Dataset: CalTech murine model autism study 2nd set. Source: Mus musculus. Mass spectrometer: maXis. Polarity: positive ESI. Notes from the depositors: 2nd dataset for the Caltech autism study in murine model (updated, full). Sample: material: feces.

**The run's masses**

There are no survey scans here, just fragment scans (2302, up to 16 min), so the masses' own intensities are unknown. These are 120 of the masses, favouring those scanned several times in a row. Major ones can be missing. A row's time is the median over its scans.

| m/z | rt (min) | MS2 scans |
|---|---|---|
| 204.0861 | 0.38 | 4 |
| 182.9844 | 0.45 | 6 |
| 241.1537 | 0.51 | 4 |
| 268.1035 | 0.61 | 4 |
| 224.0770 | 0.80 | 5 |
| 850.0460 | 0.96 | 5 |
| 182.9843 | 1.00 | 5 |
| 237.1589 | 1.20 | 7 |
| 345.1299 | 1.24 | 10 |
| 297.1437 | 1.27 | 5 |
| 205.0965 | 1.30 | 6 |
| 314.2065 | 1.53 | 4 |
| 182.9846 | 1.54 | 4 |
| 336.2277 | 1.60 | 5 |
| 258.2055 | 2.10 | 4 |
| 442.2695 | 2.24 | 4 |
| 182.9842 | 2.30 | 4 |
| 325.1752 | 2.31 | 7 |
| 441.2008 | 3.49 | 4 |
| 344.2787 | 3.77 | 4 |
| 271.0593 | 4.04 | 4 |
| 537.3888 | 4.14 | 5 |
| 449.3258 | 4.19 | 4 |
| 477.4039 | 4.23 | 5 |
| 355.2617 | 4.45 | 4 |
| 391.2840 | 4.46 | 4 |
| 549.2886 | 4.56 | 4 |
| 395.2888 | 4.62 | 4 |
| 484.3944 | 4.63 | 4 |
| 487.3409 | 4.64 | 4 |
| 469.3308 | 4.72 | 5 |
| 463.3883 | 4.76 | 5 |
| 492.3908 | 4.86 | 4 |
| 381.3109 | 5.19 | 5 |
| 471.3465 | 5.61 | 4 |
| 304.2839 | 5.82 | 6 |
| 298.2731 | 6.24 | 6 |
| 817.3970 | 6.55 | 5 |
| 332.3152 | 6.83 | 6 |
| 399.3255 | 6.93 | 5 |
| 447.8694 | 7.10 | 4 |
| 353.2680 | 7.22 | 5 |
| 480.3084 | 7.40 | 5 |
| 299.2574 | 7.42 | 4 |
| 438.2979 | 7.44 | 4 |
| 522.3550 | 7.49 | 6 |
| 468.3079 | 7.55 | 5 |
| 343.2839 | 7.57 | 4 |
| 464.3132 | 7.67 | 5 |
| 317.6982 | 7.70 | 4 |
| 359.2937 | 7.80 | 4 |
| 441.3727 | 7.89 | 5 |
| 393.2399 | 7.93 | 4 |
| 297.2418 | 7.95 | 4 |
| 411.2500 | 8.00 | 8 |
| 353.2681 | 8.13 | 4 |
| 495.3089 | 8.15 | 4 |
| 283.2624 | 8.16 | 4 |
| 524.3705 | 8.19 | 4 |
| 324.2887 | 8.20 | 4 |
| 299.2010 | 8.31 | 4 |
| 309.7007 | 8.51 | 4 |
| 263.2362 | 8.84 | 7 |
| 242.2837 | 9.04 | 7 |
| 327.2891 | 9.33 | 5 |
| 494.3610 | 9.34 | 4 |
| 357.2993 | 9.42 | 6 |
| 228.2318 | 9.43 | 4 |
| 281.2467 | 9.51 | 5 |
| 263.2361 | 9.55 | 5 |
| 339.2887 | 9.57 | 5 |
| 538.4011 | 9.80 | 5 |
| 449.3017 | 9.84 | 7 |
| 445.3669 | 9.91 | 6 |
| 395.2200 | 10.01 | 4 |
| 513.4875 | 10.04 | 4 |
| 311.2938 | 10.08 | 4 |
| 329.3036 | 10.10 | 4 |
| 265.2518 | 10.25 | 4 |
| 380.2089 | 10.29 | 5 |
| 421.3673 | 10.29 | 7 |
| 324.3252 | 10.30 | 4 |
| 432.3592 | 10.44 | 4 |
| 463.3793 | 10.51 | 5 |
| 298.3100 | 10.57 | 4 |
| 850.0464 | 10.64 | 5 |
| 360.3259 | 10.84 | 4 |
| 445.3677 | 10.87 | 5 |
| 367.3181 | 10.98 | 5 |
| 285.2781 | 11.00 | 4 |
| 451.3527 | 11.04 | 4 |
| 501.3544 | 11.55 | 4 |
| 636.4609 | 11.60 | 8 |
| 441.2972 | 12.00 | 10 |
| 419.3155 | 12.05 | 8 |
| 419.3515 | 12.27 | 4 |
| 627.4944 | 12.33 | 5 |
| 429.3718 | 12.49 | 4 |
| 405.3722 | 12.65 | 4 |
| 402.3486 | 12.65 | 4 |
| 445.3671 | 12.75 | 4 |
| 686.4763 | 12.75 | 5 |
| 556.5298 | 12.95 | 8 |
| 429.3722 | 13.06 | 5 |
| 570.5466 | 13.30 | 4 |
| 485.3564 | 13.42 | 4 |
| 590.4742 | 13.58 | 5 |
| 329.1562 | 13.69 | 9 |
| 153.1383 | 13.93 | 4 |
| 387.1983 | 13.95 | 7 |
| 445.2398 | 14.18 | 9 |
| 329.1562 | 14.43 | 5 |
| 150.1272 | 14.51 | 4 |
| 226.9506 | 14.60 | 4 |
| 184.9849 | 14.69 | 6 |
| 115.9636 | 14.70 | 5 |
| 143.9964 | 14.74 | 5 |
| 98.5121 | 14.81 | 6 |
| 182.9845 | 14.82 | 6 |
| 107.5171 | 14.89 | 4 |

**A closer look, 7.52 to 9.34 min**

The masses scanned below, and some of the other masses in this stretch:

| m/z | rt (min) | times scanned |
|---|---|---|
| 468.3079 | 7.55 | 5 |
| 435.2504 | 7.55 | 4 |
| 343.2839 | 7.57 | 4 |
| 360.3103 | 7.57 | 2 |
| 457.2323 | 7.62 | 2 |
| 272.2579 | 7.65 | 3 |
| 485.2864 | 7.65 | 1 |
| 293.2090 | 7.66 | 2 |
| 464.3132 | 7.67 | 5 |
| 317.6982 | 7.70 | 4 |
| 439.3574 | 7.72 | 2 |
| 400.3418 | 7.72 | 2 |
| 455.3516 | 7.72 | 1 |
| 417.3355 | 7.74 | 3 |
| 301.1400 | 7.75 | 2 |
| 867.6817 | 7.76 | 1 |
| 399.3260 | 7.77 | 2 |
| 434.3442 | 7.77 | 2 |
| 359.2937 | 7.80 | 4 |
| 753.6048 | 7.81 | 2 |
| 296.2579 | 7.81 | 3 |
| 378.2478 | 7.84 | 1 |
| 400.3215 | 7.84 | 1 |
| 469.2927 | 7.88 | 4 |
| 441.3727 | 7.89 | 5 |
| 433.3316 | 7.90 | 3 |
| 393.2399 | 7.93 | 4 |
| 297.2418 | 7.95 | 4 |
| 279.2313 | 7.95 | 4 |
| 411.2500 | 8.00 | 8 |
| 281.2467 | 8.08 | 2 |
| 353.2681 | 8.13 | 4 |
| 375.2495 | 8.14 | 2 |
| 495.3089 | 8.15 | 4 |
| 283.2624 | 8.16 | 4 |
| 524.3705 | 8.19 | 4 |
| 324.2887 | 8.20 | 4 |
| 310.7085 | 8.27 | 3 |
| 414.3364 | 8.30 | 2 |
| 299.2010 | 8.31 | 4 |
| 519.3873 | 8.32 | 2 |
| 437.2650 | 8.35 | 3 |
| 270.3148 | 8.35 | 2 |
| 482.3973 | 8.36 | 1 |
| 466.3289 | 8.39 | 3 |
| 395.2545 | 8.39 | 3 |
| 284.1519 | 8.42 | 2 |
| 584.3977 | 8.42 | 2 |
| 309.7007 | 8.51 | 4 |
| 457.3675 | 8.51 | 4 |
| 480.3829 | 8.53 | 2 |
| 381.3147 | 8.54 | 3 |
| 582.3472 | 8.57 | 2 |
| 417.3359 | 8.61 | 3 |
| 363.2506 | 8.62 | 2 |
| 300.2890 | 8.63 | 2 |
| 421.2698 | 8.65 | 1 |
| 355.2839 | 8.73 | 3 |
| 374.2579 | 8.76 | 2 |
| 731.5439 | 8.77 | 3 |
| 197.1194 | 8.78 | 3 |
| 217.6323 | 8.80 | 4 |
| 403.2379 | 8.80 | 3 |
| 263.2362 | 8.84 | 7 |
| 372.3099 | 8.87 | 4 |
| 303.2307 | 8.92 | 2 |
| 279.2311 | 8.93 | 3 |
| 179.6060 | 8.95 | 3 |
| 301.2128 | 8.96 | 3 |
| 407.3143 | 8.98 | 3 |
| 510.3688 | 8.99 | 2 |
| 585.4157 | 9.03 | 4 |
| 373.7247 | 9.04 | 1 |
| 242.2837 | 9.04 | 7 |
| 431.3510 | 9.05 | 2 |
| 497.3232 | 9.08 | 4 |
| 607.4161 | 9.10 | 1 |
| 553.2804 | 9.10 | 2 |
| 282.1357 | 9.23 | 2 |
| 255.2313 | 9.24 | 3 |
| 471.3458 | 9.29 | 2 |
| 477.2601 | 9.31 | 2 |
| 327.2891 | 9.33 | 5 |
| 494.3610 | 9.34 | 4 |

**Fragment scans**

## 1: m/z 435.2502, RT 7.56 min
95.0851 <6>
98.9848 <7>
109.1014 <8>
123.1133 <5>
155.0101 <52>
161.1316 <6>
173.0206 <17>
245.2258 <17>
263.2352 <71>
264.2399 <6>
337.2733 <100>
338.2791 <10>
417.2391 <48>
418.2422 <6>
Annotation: A weak lead: LPA 18:2, C21H39O7P, [M+H]+.
Peaks:
- 417.2391 C21H38O6P+ (loss of H2O)
- 337.2733 C21H37O3+ (loss of H3PO4)
- 263.2352 C18H31O+
- 245.2258 C18H29+
- 173.0206 C3H10O6P+
- 161.1316 C12H17+
- 155.0101 C3H8O5P+
- 109.1014 C8H13+
- 98.9848 H4O4P+
- 95.0851 C7H11+

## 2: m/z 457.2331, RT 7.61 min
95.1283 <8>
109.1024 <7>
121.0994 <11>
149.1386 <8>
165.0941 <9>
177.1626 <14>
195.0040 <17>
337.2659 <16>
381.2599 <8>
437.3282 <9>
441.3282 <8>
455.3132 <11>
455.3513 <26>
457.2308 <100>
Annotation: Elutes with scan 1, and the two masses fit one molecule, C21H39O7P, as [M+H]+ there and [M+Na]+ here. That would make the ion C21H39NaO7P+.

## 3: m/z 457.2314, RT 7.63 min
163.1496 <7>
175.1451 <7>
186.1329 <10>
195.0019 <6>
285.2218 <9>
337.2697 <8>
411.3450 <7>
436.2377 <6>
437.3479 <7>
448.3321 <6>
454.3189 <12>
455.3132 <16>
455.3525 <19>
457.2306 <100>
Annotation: Elutes with scan 1, and together they fit one molecule, C21H39O7P, as [M+H]+ there and [M+Na]+ here. So this ion is probably C21H39NaO7P+.

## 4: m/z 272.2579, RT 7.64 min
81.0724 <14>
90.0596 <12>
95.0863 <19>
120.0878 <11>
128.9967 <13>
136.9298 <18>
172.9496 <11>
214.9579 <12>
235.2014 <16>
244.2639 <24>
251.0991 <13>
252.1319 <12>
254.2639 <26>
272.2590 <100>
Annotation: Best ion formula, uncertain: C16H34NO2+.

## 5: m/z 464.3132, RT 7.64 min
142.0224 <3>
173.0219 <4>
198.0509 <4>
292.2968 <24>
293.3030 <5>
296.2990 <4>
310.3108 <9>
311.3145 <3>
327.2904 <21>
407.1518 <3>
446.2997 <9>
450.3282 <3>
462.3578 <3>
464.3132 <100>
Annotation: Best ion formula, uncertain: C23H47NO6P+.
Peaks:
- 464.3132 C23H47NO6P+ precursor
- 446.2997 C23H45NO5P+ (loss of H2O)
- 327.2904 C20H39O3+
- 310.3108 C20H40NO+
- 292.2968 C20H38N+
- 198.0509 C5H13NO5P+

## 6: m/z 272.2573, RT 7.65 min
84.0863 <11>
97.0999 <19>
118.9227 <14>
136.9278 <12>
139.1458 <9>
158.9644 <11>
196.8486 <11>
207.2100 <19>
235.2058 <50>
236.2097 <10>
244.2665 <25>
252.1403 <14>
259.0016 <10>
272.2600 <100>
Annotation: By mass alone: 97.0999 C7H13+.

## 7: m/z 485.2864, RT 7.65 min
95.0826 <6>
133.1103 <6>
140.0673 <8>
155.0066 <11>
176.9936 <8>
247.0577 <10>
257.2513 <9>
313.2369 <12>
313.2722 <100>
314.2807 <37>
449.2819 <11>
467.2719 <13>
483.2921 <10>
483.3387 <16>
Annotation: Likely the lipid LPG 16:0 (C22H45O9P, [M+H]+).
Peaks:
- 467.2719 C22H44O8P+ (loss of H2O)
- 313.2722 C19H37O3+
- 313.2369 C18H33O4+
- 176.9936 C5H6O5P+

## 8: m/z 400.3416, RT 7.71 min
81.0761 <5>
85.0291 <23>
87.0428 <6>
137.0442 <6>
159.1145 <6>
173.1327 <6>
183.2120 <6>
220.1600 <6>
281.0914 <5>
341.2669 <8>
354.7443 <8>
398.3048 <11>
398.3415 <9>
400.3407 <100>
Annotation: Best ion formula, uncertain: C23H46NO4+.

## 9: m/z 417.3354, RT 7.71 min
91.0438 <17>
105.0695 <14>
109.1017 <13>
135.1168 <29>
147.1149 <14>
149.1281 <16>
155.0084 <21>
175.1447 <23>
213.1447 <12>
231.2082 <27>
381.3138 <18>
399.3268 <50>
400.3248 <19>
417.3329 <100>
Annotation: Composition C27H45O3+; not identified further.

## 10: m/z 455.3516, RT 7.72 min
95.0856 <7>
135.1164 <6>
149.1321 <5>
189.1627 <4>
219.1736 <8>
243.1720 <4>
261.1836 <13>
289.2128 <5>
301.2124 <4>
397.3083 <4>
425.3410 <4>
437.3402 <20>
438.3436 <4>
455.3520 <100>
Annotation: Composition C30H47O3+; not identified further.
Peaks:
- 455.3520 C30H47O3+ precursor
- 437.3402 C30H45O2+ (loss of H2O)
- 425.3410 C29H45O2+ (loss of CH2O)
- 397.3083 C27H41O2+ (loss of C3H6O)
- 289.2128 C19H29O2+
- 261.1836 C17H25O2+
- 243.1720 C17H23O+
- 219.1736 C15H23O+
- 189.1627 C14H21+
- 149.1321 C11H17+
- 135.1164 C10H15+
- 95.0856 C7H11+

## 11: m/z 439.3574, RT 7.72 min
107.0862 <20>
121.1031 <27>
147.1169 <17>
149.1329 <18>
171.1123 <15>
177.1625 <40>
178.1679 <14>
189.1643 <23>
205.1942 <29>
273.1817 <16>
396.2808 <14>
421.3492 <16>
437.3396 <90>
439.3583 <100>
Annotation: Composition C30H47O2+; not identified further.

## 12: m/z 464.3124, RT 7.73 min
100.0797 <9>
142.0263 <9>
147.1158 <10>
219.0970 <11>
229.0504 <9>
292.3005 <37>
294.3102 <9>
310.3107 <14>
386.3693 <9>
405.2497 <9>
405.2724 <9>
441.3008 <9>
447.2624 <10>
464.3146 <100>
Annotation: Composition C23H47NO6P+; not identified further. This scan alone may not settle the call.

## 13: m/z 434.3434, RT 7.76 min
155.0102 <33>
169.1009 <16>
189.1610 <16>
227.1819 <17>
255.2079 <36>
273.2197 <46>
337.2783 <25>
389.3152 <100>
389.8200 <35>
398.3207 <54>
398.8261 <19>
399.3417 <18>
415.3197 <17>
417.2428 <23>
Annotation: Precursor loses 2 H2O to 398.3207. By mass alone: 169.1009 C13H13+.

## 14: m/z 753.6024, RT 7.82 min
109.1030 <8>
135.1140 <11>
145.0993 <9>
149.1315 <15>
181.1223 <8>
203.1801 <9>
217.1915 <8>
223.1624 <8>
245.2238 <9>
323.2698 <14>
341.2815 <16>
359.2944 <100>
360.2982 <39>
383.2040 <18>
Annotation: Composition C48H81O6+; not identified further.
Peaks:
- 359.2944 C24H39O2+
- 341.2815 C24H37O+
- 323.2698 C24H35+
- 245.2238 C18H29+
- 203.1801 C15H23+
- 181.1223 C11H17O2+
- 149.1315 C11H17+

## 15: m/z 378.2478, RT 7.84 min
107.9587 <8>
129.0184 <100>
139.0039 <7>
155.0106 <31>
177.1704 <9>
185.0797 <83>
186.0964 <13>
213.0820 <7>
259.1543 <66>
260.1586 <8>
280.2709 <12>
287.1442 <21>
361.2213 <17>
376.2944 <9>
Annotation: Tentatively Tributyl citrate, CCCCOC(=O)CC(O)(CC(=O)OCCCC)C(=O)OCCCC (C18H32O7, [M+NH4]+).
Peaks:
- 361.2213 C18H33O7+ (loss of NH3)
- 259.1543 C13H23O5+
- 185.0797 C9H13O4+
- 129.0184 C5H5O4+
Candidates for C18H32O7 [M+NH4]+, with the chance of each:
- Tributyl citrate, CCCCOC(=O)CC(O)(CC(=O)OCCCC)C(=O)OCCCC, p=0.58
- tris(2-methylpropyl) 2-hydroxypropane-1,2,3-tricarboxylate, CC(C)COC(=O)CC(O)(CC(=O)OCC(C)C)C(=O)OCC(C)C, p=0.05
- 5-hexoxy-3-hexoxycarbonyl-3-hydroxy-5-oxopentanoic acid, CCCCCCOC(=O)CC(O)(CC(=O)O)C(=O)OCCCCCC, p=0.03
- none of these, p=0.34

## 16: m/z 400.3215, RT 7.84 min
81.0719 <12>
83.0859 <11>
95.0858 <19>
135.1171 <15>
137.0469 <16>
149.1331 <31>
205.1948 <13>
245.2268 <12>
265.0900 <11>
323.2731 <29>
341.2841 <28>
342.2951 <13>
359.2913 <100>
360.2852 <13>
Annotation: Best ion formula, uncertain: C26H42NO2+.
Peaks:
- 359.2913 C24H39O2+ (loss of C2H3N)
- 341.2841 C24H37O+ (loss of C2H5NO)
- 323.2731 C24H35+ (loss of C2H7NO2)
- 245.2268 C18H29+
- 205.1948 C15H25+
- 149.1331 C11H17+
- 137.0469 C7H7NO2+•
- 135.1171 C10H15+
- 95.0858 C7H11+
- 83.0859 C6H11+

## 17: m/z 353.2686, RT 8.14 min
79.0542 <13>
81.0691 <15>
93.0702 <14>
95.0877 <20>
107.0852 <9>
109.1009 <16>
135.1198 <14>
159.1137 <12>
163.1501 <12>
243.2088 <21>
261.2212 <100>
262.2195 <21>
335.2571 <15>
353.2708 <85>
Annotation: Level 3: C21H36O4 | [M+H]+ | MG 18:3 or isomer.
Peaks:
- 353.2708 C21H37O4+ precursor
- 335.2571 C21H35O3+ (loss of H2O)
- 261.2212 C18H29O+ (loss of C3H8O3)
- 243.2088 C18H27+
- 109.1009 C8H13+
- 107.0852 C8H11+
- 93.0702 C7H9+
- 81.0691 C6H9+
- 79.0542 C6H7+

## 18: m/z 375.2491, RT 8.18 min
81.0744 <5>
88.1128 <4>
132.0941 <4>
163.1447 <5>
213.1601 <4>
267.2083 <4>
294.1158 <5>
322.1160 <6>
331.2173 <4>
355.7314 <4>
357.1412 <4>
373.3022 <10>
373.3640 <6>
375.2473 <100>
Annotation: Comes out with scan 17, and the two masses fit one molecule, C21H36O4, as [M+H]+ there and [M+Na]+ here. That would make the ion C21H36NaO4+.

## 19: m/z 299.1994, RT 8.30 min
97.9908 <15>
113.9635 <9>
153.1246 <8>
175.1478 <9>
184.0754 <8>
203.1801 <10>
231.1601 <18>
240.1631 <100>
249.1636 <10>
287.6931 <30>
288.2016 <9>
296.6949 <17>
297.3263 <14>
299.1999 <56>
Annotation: Best ion formula, uncertain: C20H27O2+. This scan alone may not settle the call. Much of the strong signal is not assigned to this ion.

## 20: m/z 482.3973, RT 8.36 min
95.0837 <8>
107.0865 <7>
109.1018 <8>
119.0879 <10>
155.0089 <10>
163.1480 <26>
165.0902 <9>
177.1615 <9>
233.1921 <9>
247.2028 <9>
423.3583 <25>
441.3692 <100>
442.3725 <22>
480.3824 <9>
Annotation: By mass alone: 163.1480 C12H19+, 109.1018 C8H13+.

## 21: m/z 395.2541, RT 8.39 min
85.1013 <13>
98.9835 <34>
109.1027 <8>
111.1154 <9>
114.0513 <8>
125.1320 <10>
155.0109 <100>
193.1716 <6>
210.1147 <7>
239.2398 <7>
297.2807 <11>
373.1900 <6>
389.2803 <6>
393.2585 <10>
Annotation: Composition C19H40O6P+; not identified further. This scan alone may not settle the call.

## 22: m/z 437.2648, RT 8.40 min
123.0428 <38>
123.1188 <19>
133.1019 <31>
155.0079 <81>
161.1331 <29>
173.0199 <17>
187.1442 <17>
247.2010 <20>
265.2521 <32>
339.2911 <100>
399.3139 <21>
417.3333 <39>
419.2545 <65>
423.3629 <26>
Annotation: Best ion formula, uncertain: C21H42O7P+.

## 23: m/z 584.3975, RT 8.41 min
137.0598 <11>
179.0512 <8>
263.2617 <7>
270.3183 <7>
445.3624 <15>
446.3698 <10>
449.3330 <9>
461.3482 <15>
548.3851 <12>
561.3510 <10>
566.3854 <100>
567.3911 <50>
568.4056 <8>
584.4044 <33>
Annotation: Precursor loses H2O to 566.3854.

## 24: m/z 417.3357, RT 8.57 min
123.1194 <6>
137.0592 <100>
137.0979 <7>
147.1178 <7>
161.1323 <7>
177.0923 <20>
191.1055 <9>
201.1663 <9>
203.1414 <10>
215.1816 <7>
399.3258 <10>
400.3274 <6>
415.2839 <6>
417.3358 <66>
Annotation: Composition C27H45O3+; not identified further.
Peaks:
- 417.3358 C27H45O3+ precursor
- 399.3258 C27H43O2+ (loss of H2O)
- 203.1414 C14H19O+
- 191.1055 C12H15O2+
- 161.1323 C12H17+
- 137.0592 C8H9O2+

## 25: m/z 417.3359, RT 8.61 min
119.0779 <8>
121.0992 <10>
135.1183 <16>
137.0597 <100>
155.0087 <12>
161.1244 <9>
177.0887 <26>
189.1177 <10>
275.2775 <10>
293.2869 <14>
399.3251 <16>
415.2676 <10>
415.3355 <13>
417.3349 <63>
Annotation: Composition C27H45O3+; not identified further.
Peaks:
- 417.3349 C27H45O3+ precursor
- 399.3251 C27H43O2+ (loss of H2O)
- 137.0597 C8H9O2+

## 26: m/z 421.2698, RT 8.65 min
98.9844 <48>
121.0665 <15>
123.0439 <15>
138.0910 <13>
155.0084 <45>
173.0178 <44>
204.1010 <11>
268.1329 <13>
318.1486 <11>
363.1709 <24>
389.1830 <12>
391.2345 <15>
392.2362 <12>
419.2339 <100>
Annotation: No annotation.

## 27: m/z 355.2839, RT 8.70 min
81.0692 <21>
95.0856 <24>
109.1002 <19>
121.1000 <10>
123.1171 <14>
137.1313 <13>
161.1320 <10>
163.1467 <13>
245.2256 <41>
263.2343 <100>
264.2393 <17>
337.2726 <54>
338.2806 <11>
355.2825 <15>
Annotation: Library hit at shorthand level: MG 18:2 | C21H38O4 | [M+H]+.
Peaks:
- 355.2825 C21H39O4+ precursor
- 337.2726 C21H37O3+ (loss of H2O)
- 263.2343 C18H31O+ (loss of C3H8O3)
- 245.2256 C18H29+
- 163.1467 C12H19+
- 161.1320 C12H17+
- 137.1313 C10H17+
- 123.1171 C9H15+
- 121.1000 C9H13+
- 109.1002 C8H13+
- 95.0856 C7H11+
- 81.0692 C6H9+

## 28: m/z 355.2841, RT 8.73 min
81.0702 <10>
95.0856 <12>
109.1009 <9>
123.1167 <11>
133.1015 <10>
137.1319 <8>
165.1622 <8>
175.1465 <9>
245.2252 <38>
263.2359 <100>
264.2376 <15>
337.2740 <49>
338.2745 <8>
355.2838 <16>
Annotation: C21H38O4, seen as [M+H]+: MG 18:2.
Peaks:
- 355.2838 C21H39O4+ precursor
- 337.2740 C21H37O3+ (loss of H2O)
- 263.2359 C18H31O+ (loss of C3H8O3)
- 245.2252 C18H29+
- 175.1465 C13H19+
- 165.1622 C12H21+
- 137.1319 C10H17+
- 133.1015 C10H13+
- 123.1167 C9H15+
- 109.1009 C8H13+
- 95.0856 C7H11+
- 81.0702 C6H9+

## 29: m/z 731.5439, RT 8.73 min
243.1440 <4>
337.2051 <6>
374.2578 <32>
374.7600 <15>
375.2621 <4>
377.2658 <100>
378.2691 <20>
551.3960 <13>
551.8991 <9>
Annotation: Elutes with scan 27, and together they fit one molecule, C21H38O4, as [M+H]+ there and [2M+Na]+ here. That would make the ion C42H76NaO8+.
Peaks:
- 551.3960 C32H55O7+

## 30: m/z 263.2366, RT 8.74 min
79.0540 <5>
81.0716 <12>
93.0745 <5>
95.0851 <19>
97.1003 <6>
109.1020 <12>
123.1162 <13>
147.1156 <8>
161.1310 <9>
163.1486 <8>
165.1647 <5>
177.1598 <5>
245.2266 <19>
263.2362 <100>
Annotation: Composition C18H31O+; not identified further. May be an in-source fragment.
Peaks:
- 263.2362 C18H31O+ precursor
- 245.2266 C18H29+ (loss of H2O)
- 163.1486 C12H19+
- 161.1310 C12H17+
- 147.1156 C11H15+
- 123.1162 C9H15+
- 109.1020 C8H13+
- 97.1003 C7H13+
- 95.0851 C7H11+
- 79.0540 C6H7+

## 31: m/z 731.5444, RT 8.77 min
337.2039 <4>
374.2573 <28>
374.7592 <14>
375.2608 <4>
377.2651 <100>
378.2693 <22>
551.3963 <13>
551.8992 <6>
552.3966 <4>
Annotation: Appears at about the same time as scan 27, and the two masses fit one molecule, C21H38O4, as [M+H]+ there and [2M+Na]+ here. The ion is then C42H76NaO8+.
Peaks:
- 551.3963 C32H55O7+

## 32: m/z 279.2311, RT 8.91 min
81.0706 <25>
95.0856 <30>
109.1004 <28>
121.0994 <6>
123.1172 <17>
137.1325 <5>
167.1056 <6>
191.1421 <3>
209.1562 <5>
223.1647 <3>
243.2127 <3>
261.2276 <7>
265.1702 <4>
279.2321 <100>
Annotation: Composition C18H31O2+; not identified further.
Peaks:
- 279.2321 C18H31O2+ precursor
- 191.1421 C13H19O+ (loss of C5H12O)
- 167.1056 C10H15O2+
- 137.1325 C10H17+
- 123.1172 C9H15+
- 121.0994 C9H13+
- 109.1004 C8H13+
- 95.0856 C7H11+
- 81.0706 C6H9+

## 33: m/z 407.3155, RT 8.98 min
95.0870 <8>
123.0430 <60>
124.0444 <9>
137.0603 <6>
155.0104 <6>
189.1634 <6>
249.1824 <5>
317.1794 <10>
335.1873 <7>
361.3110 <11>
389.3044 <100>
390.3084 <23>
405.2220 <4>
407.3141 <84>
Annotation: Likely formula C25H42O4 ([M+H]+, ion C25H43O4+).
Peaks:
- 407.3141 C25H43O4+ precursor
- 389.3044 C25H41O3+ (loss of H2O)
- 361.3110 C24H41O2+ (loss of CH2O2)
- 249.1824 C16H25O2+
- 189.1634 C14H21+
- 137.0603 C8H9O2+
- 123.0430 C7H7O2+
Candidates for C25H42O4 [M+H]+, with the chance of each:
- O=C(O)CCCCCCCCCCCCCCCCCCc1cc(O)cc(O)c1 (in silico), p=0.10
- none of these, p=0.90

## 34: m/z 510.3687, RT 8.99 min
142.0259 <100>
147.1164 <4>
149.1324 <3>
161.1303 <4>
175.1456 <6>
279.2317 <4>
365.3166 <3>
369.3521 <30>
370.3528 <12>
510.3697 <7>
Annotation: Likely CC(C)CCCC(C)C1CCC2C3CC=C4CC(OP(=O)(O)OCCN)CCC4(C)C3CCC12C or a close isomer (C29H52NO4P, [M+H]+).
Peaks:
- 510.3697 C29H53NO4P+ precursor
- 369.3521 C27H45+
- 142.0259 C2H9NO4P+
Candidates for C29H52NO4P [M+H]+, with the chance of each:
- CC(C)CCCC(C)C1CCC2C3CC=C4CC(OP(=O)(O)OCCN)CCC4(C)C3CCC12C, p=0.35
- none of these, p=0.65

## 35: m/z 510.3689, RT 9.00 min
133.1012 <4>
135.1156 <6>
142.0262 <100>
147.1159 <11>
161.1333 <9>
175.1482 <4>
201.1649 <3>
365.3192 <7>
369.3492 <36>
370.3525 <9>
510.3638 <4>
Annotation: [M+H]+ of C29H52NO4P; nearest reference C1CC2C(CC=C3CC(OP(=O)(O)OCCN)CCC32C)C2CCC(C(C)CCCC(C)C)C12C, or a close isomer.
Peaks:
- 510.3638 C29H53NO4P+ precursor
- 369.3492 C27H45+
- 175.1482 C13H19+
- 147.1159 C11H15+
- 142.0262 C2H9NO4P+
- 135.1156 C10H15+
- 133.1012 C10H13+

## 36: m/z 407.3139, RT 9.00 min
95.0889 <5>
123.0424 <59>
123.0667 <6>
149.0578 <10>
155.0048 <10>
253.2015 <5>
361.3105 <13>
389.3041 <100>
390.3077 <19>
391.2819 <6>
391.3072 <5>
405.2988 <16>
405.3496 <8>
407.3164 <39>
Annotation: Likely formula C25H42O4 ([M+H]+, ion C25H43O4+).
Peaks:
- 407.3164 C25H43O4+ precursor
- 391.2819 C24H39O4+ (loss of CH4)
- 389.3041 C25H41O3+ (loss of H2O)
- 361.3105 C24H41O2+ (loss of CH2O2)
- 123.0424 C7H7O2+
Candidates for C25H42O4 [M+H]+, with the chance of each:
- O=C(O)CCCCCCCCCCCCCCCCCCc1cc(O)cc(O)c1 (in silico), p=0.10
- none of these, p=0.90

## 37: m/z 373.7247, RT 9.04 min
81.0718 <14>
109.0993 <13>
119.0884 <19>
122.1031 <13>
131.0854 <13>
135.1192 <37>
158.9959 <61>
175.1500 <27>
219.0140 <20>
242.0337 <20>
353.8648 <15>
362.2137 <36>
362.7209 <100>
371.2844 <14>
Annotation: By mass alone: 131.0854 C10H11+.

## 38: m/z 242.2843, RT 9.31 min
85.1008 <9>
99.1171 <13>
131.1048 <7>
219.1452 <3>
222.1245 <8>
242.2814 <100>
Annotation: Composition C16H36N+; not identified further.
Peaks:
- 242.2814 C16H36N+ precursor
- 99.1171 C7H15+
- 85.1008 C6H13+

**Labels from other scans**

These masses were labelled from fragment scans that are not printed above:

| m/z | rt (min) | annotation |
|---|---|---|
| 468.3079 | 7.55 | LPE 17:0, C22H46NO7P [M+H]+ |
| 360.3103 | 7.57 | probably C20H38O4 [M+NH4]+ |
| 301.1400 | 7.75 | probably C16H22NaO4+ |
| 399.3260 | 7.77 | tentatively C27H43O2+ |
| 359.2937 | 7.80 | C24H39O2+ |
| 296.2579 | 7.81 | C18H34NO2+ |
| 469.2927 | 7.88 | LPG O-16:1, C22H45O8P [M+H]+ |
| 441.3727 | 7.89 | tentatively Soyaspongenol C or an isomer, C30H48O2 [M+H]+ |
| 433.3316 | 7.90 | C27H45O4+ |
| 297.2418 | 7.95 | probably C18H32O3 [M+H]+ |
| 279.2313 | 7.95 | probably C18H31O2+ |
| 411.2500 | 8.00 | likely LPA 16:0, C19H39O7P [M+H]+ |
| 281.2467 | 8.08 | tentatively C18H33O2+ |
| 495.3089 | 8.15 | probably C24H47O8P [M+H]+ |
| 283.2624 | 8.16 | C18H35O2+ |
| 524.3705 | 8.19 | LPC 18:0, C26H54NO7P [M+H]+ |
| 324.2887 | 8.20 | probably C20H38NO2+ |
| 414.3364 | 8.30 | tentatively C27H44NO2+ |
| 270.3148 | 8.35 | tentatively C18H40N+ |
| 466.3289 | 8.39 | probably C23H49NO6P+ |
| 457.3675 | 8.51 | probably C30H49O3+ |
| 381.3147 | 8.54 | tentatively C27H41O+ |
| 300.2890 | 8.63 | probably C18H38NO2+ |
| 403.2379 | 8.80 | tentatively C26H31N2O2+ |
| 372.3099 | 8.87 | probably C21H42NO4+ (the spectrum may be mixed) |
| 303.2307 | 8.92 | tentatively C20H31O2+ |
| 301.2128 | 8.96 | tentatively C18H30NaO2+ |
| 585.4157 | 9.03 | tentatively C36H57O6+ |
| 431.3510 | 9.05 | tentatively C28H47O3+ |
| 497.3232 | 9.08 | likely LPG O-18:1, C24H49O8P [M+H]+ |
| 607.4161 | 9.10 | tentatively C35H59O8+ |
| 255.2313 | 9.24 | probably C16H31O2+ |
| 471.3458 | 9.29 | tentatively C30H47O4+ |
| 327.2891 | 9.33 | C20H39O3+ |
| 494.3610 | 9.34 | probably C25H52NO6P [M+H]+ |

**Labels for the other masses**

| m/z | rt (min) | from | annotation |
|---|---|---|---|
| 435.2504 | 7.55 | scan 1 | tentatively LPA 18:2, C21H39O7P [M+H]+ |
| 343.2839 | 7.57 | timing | probably [M+H]+ of the molecule that gives 360.3103 (C20H38O4) |
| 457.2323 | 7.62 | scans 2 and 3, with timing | probably [M+Na]+ of the molecule that gives 435.2504 (tentatively LPA 18:2) |
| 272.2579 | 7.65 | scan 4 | tentatively C16H34NO2+ |
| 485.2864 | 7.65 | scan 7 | likely LPG 16:0, C22H45O9P [M+H]+ |
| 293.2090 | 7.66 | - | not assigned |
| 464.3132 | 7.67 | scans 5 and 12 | tentatively C23H47NO6P+ |
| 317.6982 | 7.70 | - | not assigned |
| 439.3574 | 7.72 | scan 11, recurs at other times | probably C30H47O2+ (perhaps background, or a peak's tail) |
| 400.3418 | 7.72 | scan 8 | tentatively C23H46NO4+ |
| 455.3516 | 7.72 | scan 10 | C30H47O3+ |
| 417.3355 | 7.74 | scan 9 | probably C27H45O3+ |
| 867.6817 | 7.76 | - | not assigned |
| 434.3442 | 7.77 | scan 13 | not assigned |
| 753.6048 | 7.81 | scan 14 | C48H81O6+ |
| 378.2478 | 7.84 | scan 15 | tentatively Tributyl citrate, C18H32O7 [M+NH4]+, usually a lab contaminant |
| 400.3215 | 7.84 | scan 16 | tentatively C26H42NO2+ |
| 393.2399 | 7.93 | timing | probably [M+H-H2O]+ of the molecule that gives 411.2500 (likely LPA 16:0) |
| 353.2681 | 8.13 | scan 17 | tentatively MG 18:3 or an isomer, C21H36O4 [M+H]+ |
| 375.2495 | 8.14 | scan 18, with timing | probably [M+Na]+ of the molecule that gives 353.2681 (tentatively MG 18:3 or an isomer) |
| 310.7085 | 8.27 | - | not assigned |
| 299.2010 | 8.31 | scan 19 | tentatively C20H27O2+ (the spectrum may be mixed) |
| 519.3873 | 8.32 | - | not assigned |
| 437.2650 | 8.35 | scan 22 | tentatively C21H42O7P+ |
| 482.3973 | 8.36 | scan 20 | not assigned |
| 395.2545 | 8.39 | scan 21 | probably C19H40O6P+ |
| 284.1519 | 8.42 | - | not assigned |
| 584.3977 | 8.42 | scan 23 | not assigned |
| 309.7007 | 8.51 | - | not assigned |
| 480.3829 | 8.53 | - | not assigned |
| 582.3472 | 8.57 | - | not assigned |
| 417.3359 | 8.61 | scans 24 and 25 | C27H45O3+ |
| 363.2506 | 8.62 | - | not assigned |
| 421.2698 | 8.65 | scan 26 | not assigned |
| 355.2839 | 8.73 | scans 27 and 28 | putatively MG 18:2, C21H38O4 [M+H]+ |
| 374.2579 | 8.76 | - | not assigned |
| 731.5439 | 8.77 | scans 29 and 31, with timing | probably [2M+Na]+ of the molecule that gives 355.2839 (putatively MG 18:2) |
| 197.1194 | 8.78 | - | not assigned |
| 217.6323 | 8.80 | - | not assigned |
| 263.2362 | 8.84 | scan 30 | C18H31O+ |
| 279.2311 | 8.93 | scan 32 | C18H31O2+ |
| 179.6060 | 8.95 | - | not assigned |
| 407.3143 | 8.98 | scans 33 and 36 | probably C25H42O4 [M+H]+ |
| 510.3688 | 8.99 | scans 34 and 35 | likely CC(C)CCCC(C)C1CCC2C3CC=C4CC(OP(=O)(O)OCCN)CCC4(C)C3CCC12C or an isomer, C29H52NO4P [M+H]+ |
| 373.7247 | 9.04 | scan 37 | not assigned |
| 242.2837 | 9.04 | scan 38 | C16H36N+ |
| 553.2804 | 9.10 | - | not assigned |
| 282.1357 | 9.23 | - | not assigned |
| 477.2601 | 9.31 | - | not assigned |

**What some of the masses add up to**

- At 7.55 min, 2 masses probably come from one molecule, tentatively LPA 18:2 (C21H39O7P): 435.2504 [M+H]+ and 457.2323 [M+Na]+.
- At 7.57 min, 2 masses probably come from one molecule, C20H38O4: 360.3103 [M+NH4]+ and 343.2839 [M+H]+.
- At 8.00 min, 2 masses probably come from one molecule, likely LPA 16:0 (C19H39O7P): 411.2500 [M+H]+ and 393.2399 [M+H-H2O]+.
- At 8.13 min, 2 masses probably come from one molecule, tentatively MG 18:3 or an isomer (C21H36O4): 353.2681 [M+H]+ and 375.2495 [M+Na]+.
- At 8.73 min, 2 masses probably come from one molecule, putatively MG 18:2 (C21H38O4): 355.2839 [M+H]+ and 731.5439 [2M+Na]+.